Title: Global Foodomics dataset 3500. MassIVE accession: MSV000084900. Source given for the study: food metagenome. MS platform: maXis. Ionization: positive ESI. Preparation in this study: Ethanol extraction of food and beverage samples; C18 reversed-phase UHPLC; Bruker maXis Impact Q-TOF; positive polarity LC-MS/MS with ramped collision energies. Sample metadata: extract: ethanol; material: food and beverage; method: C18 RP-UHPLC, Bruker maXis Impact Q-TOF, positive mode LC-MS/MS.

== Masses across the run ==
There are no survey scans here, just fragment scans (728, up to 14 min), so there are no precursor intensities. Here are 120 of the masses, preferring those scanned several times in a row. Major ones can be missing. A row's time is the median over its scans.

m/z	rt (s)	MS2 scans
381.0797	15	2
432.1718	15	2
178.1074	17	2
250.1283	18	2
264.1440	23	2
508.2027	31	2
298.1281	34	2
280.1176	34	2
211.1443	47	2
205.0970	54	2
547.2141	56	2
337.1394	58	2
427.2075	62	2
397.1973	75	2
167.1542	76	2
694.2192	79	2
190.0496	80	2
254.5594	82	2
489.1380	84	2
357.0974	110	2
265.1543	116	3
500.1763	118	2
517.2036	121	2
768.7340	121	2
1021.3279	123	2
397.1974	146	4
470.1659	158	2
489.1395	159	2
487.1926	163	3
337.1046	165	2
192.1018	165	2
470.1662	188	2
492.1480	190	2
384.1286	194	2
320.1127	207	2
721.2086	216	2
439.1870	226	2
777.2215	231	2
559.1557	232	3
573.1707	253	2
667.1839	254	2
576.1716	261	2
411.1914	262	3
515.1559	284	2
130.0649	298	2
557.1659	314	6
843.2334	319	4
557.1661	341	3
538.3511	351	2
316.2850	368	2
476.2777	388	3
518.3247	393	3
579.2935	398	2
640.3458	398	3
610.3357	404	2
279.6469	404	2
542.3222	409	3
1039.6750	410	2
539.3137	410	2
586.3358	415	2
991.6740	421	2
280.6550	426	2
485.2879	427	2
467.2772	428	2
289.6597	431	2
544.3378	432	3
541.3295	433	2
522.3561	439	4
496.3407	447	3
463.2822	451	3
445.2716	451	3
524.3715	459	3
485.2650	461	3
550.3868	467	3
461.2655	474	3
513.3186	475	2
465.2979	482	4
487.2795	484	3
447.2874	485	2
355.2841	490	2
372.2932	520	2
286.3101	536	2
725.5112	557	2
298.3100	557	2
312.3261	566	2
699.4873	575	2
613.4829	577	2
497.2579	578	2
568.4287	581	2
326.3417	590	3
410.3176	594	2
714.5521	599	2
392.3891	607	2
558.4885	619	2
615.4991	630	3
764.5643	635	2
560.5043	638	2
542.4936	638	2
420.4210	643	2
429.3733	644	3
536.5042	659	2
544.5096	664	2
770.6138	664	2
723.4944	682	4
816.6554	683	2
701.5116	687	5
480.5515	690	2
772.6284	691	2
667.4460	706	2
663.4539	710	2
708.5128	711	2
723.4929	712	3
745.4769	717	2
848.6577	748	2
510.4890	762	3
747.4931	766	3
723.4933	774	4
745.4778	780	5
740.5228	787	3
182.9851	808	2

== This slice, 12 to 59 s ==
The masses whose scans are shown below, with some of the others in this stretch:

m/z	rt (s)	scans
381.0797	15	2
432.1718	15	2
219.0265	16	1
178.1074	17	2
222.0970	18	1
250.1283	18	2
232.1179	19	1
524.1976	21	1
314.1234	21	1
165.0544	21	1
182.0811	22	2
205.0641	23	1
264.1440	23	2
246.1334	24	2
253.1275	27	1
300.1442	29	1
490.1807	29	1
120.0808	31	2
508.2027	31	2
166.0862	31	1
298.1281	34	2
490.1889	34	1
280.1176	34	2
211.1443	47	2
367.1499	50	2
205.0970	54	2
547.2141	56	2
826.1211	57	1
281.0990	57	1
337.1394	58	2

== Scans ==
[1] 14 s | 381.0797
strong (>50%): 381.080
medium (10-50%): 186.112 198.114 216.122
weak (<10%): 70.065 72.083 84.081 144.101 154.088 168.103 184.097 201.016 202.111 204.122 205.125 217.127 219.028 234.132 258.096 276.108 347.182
Best ion formula, uncertain: C15H18NaO10+. A better scan would help confirm this.

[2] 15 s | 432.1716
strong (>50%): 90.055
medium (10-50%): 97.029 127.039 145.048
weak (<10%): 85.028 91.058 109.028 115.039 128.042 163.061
Best ion formula, uncertain: C15H30NO13+. Estimated probability 0.58.
Annotated peaks: 85.028 C4H5O2+ | 97.029 C5H5O2+ | 109.028 C6H5O2+ | 127.039 C6H7O3+

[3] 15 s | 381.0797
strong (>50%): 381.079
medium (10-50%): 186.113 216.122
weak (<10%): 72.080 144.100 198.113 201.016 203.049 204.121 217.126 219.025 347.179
Composition C15H18NaO10+; not identified further. A better scan would help confirm this.

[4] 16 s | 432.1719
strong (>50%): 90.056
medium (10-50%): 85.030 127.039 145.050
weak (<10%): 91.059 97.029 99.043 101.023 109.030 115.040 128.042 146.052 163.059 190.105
Best ion formula, uncertain: C15H30NO13+. This ion alone may not settle the call. Estimated probability 0.53.
Annotated peaks: 90.056 C3H8NO2+ | 97.029 C5H5O2+ | 101.023 C4H5O3+ | 127.039 C6H7O3+ | 145.050 C6H9O4+ | 163.059 C6H11O5+

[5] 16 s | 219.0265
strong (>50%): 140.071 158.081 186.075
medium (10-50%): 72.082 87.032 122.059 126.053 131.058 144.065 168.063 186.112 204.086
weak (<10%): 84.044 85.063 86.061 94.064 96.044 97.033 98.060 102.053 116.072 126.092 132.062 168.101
Small ions: 144.065 C6H10NO3+, 86.061 C4H8NO+, 84.044 C4H6NO+.

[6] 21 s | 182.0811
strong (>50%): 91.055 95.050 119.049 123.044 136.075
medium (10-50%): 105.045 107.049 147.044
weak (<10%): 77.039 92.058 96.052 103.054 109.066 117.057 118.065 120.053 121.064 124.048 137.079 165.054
Putatively Tyrosine (C9H11NO3, [M+H]+): NC(Cc1ccc(O)cc1)C(=O)O Isomers are not excluded.
Annotated peaks: 77.039 C6H5+ phenyl | 91.055 C7H7+ benzyl/tropylium | 95.050 C6H7O+ from *c1ccc(O)cc1 | 103.054 C8H7+ | 107.049 C7H7O+ hydroxybenzyl | 109.066 C7H9O+ from *Cc1ccc(O)cc1 | 118.065 C8H8N+ | 119.049 C8H7O+ | 121.064 C8H9O+ | 123.044 C7H7O2+ | 136.075 C8H10NO+ tyrosine immonium | 147.044 C9H7O2+ | 165.054 C9H9O3+

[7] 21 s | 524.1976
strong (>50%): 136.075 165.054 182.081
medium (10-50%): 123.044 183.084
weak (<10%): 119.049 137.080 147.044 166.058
Best ion formula, uncertain: C21H34NO14+. This ion alone may not settle the call. Estimated probability 0.75.
Annotated peaks: 119.049 C8H7O+ | 123.044 C7H7O2+ | 136.075 C8H10NO+ | 147.044 C9H7O2+ | 165.054 C9H9O3+ | 182.081 C9H12NO3+

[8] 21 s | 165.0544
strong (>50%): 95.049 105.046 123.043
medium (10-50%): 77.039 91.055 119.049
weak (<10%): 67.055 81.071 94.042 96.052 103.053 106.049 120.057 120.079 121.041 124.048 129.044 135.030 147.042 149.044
Appears at about the same time as scan 6, and together they fit one molecule, C9H11NO3, as [M+H]+ there and [M+H-NH3]+ here. That would make the ion C9H9O3+.
Annotated peaks: 77.039 C6H5+ | 91.055 C7H7+ | 95.049 C6H7O+ | 103.053 C8H7+ | 119.049 C8H7O+

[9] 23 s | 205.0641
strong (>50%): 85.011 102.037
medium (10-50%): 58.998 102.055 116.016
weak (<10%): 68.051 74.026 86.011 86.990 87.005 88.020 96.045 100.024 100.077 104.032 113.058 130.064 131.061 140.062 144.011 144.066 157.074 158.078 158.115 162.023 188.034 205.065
C7H13N2O3S+; most likely C7H12N2O3S as [M+H]+. No structure assigned. Estimated probability 0.76.
Chance of each structure for C7H12N2O3S [M+H]+: 24% 2-[(2-methyl-1,3-thiazolidine-4-carbonyl)amino]acetic acid, CC1NC(C(=O)NCC(=O)O)CS1 | 4% C=CSCC(N)C(=O)NCC(=O)O (in silico) | 72% not listed
Annotated peaks: 85.011 C4H5S+ | 86.990 C3H3OS+ | 102.037 C4H8NS+ | 102.055 C4H8NO2+ | 116.016 C4H6NOS+ | 144.011 C5H6NO2S+ | 144.066 C6H10NO3+ | 205.065 C7H13N2O3S+ precursor

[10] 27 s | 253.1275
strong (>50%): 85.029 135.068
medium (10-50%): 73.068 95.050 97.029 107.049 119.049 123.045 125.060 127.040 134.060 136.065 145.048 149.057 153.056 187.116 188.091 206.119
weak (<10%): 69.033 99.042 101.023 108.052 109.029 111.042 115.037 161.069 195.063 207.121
Best ion formula, uncertain: C10H21O7+. A better scan would help confirm this. Some main peaks are unassigned, so the spectrum may be mixed.

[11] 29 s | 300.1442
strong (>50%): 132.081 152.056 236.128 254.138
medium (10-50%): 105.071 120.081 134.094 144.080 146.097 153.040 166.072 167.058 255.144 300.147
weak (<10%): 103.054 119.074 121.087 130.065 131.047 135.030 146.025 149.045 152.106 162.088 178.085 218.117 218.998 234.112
C14H22NO6+; most likely C14H21NO6 as [M+H]+. No structure assigned. Estimated probability 0.73.
Annotated peaks: 103.054 C8H7+ | 105.071 C8H9+ | 120.081 C8H10N+ | 130.065 C9H8N+ | 132.081 C9H10N+ | 144.080 C10H10N+ | 146.097 C10H12N+ | 149.045 C5H9O5+ | 152.106 C9H14NO+ | 153.040 C4H9O6+ | 167.058 C8H9NO3+• | 218.117 C13H16NO2+ | 234.112 C13H16NO3+ | 236.128 C13H18NO3+ | 254.138 C13H20NO4+ | 300.147 C14H22NO6+ precursor

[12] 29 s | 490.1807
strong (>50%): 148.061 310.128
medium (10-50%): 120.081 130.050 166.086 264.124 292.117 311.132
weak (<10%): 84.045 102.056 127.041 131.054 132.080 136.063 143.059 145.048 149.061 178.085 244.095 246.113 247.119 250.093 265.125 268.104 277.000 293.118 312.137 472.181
Small ions: 130.050 C5H8NO3+, 120.081 C8H10N+, 102.056 C4H8NO2+, 84.045 C4H6NO+. Often a marker: 120.081 (phenylalanine immonium); isomers are possible. Ranked ion formulas (unconfirmed): C23H28N3O9+, score 0.09.

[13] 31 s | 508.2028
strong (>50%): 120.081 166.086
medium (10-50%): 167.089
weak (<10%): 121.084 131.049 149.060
Best ion formula, uncertain: C21H34NO13+. This ion alone may not settle the call. Estimated probability 0.66.
Annotated peaks: 120.081 C8H10N+ | 149.060 C9H9O2+ | 166.086 C9H12NO2+

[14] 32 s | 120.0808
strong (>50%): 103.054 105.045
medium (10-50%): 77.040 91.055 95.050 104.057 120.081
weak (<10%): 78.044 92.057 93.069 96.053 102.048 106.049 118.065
Composition C8H10N+; not identified further. A better scan would help confirm this.

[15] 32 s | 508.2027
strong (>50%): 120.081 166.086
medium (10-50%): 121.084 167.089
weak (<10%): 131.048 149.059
Best ion formula, uncertain: C21H34NO13+. This ion alone may not settle the call. Estimated probability 0.80.
Annotated peaks: 120.081 C8H10N+ | 149.059 C9H9O2+ | 166.086 C9H12NO2+

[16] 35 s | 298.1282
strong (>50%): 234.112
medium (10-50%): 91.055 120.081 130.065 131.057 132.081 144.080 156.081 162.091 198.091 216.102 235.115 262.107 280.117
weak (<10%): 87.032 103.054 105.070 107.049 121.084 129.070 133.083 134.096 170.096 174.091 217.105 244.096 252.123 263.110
C14H20NO6+; most likely C14H19NO6 as [M+H]+. No structure assigned. Estimated probability 0.99.
Chance of each structure for C14H19NO6 [M+H]+: 28% O=C(O)C(Cc1ccccc1)NCC1(O)OCC(O)C1O | 5% O=CC(NC(Cc1ccccc1)C(=O)O)C(O)C(O)CO (in silico) | 3% O=C(O)C(Cc1ccccc1)N=CC(O)C(O)C(O)CO (in silico) | 64% not listed
Annotated peaks: 91.055 C7H7+ | 103.054 C8H7+ | 105.070 C8H9+ | 107.049 C7H7O+ | 120.081 C8H10N+ | 130.065 C9H8N+ | 132.081 C9H10N+ | 134.096 C9H12N+ | 144.080 C10H10N+ | 156.081 C11H10N+ | 162.091 C10H12NO+ | 170.096 C12H12N+ | 174.091 C11H12NO+ | 198.091 C13H12NO+ | 216.102 C13H14NO2+ | 234.112 C13H16NO3+ | 262.107 C14H16NO4+ | 280.117 C14H18NO5+

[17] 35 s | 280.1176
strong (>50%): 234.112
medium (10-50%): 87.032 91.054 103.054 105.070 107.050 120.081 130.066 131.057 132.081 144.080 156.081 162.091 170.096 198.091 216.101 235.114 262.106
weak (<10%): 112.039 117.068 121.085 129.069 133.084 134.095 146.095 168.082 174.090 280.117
Comes out with scan 16, and the two masses fit one molecule, C14H19NO6, as [M+H]+ there and [M+H-H2O]+ here. That would make the ion C14H18NO5+.
Annotated peaks: 91.054 C7H7+ | 103.054 C8H7+ | 105.070 C8H9+ | 107.050 C7H7O+ | 112.039 C5H6NO2+ | 120.081 C8H10N+ | 130.066 C9H8N+ | 132.081 C9H10N+ | 144.080 C10H10N+ | 156.081 C11H10N+ | 162.091 C10H12NO+ | 170.096 C12H12N+ | 198.091 C13H12NO+ | 216.101 C13H14NO2+ | 234.112 C13H16NO3+ | 262.106 C14H16NO4+ | 280.117 C14H18NO5+ precursor

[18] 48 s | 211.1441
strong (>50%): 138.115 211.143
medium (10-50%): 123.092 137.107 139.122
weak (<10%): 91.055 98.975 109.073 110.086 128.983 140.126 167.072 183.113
Composition C11H19N2O2+; not identified further. Estimated probability 0.97.
Annotated peaks: 123.092 C7H11N2+ | 137.107 C8H13N2+ | 183.113 C9H15N2O2+ | 211.143 C11H19N2O2+ precursor

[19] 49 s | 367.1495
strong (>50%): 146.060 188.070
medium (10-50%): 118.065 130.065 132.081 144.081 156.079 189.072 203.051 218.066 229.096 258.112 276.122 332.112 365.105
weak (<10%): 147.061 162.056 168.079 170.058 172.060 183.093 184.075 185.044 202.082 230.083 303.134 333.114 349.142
[M+H]+ of C17H22N2O7; best candidate, uncertain: 1-beta-D-Glucopyranosyl-L-tryptophan, NC(Cc1cn(C2OC(CO)C(O)C(O)C2O)c2ccccc12)C(=O)O. Estimated probability 0.69.
Chance of each structure for C17H22N2O7 [M+H]+: 69% 1-beta-D-Glucopyranosyl-L-tryptophan, NC(Cc1cn(C2OC(CO)C(O)C(O)C2O)c2ccccc12)C(=O)O | 9% Tryptophan 2-C-mannoside, NC(Cc1c(C2OC(CO)C(O)C(O)C2O)[nH]c2ccccc12)C(=O)O | 22% not listed
Annotated peaks: 118.065 C8H8N+ | 130.065 C9H8N+ | 132.081 C9H10N+ | 144.081 C10H10N+ | 146.060 C9H8NO+ | 162.056 C9H8NO2+ | 172.060 C7H10NO4+ | 184.075 C12H10NO+ | 185.044 C8H9O5+ | 188.070 C11H10NO2+ | 218.066 C8H12NO6+ | 229.096 C13H13N2O2+ | 258.112 C15H16NO3+ | 276.122 C15H18NO4+ | 303.134 C16H19N2O4+ | 332.112 C17H18NO6+

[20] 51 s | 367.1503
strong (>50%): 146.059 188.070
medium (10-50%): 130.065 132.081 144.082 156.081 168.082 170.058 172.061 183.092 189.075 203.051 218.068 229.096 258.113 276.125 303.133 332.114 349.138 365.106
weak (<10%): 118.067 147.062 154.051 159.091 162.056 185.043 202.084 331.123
Likely 1-beta-D-Glucopyranosyl-L-tryptophan, NC(Cc1cn(C2OC(CO)C(O)C(O)C2O)c2ccccc12)C(=O)O (C17H22N2O7, [M+H]+). Estimated probability 0.71. Likely class: Nucleoside and nucleotide analogues.
Chance of each structure for C17H22N2O7 [M+H]+: 71% 1-beta-D-Glucopyranosyl-L-tryptophan, NC(Cc1cn(C2OC(CO)C(O)C(O)C2O)c2ccccc12)C(=O)O | 9% Tryptophan 2-C-mannoside, NC(Cc1c(C2OC(CO)C(O)C(O)C2O)[nH]c2ccccc12)C(=O)O | 20% not listed
Annotated peaks: 130.065 C9H8N+ indolylmethyl (quinolinium) | 132.081 C9H10N+ | 146.059 C9H8NO+ | 154.051 C7H8NO3+ | 156.081 C11H10N+ | 159.091 C10H11N2+ tryptophan immonium | 170.058 C8H10O4+• | 172.061 C7H10NO4+ | 183.092 C12H11N2+ | 188.070 C11H10NO2+ | 218.068 C11H10N2O3+• | 258.113 C15H16NO3+ | 303.133 C16H19N2O4+ | 332.114 C17H18NO6+ | 349.138 C17H21N2O6+

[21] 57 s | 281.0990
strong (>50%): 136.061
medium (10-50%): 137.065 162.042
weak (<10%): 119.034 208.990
[M+H]+ of C10H12N6O4; best candidate, uncertain: 3-hydroxy-2-(7H-purin-6-ylcarbamoylamino)butanoic acid, CC(O)C(NC(=O)Nc1ncnc2nc[nH]c12)C(=O)O. Estimated probability 0.65.
Chance of each structure for C10H12N6O4 [M+H]+: 65% 3-hydroxy-2-(7H-purin-6-ylcarbamoylamino)butanoic acid, CC(O)C(NC(=O)Nc1ncnc2nc[nH]c12)C(=O)O | 35% not listed
Annotated peaks: 119.034 C4H7O4+ | 162.042 C8H6N2O2+•

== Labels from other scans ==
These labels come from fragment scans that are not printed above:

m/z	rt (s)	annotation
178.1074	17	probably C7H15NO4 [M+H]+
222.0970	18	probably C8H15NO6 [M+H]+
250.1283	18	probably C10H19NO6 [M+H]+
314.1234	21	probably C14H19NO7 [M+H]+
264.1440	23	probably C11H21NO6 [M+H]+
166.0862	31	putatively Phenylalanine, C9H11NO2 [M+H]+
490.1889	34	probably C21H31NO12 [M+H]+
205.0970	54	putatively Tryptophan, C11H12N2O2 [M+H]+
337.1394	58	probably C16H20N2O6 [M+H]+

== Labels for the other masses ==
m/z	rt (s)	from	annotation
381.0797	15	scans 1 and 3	tentatively C15H18NaO10+
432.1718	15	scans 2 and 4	tentatively C15H30NO13+
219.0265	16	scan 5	not assigned
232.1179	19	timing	probably [M+H-H2O]+ of the molecule that gives 250.1283 (C10H19NO6)
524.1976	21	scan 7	tentatively C21H34NO14+
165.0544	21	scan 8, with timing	probably [M+H-NH3]+ of the molecule that gives 182.0811 (putatively Tyrosine)
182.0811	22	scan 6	putatively Tyrosine, C9H11NO3 [M+H]+
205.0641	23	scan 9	probably C7H12N2O3S [M+H]+
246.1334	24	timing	probably [M+H-H2O]+ of the molecule that gives 264.1440 (C11H21NO6)
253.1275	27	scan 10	tentatively C10H21O7+ (the spectrum may be mixed)
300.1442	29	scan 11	probably C14H21NO6 [M+H]+
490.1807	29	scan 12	not assigned
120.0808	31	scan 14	probably C8H10N+
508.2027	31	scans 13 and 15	tentatively C21H34NO13+
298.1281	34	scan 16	probably C14H19NO6 [M+H]+
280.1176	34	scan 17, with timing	probably [M+H-H2O]+ of the molecule that gives 298.1281 (C14H19NO6)
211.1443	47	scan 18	C11H19N2O2+
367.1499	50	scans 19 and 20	likely 1-beta-D-Glucopyranosyl-L-tryptophan, C17H22N2O7 [M+H]+
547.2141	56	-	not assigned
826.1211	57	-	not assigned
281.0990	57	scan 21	tentatively 3-hydroxy-2-(7H-purin-6-ylcarbamoylamino)butanoic acid, C10H12N6O4 [M+H]+

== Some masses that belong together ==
- At 18 s, 2 masses probably come from one molecule, C10H19NO6: 250.1283 [M+H]+ and 232.1179 [M+H-H2O]+.
- At 22 s, 2 masses probably come from one molecule, putatively Tyrosine (C9H11NO3): 182.0811 [M+H]+ and 165.0544 [M+H-NH3]+.
- At 23 s, 2 masses probably come from one molecule, C11H21NO6: 264.1440 [M+H]+ and 246.1334 [M+H-H2O]+.
- At 34 s, 2 masses probably come from one molecule, C14H19NO6: 298.1281 [M+H]+ and 280.1176 [M+H-H2O]+.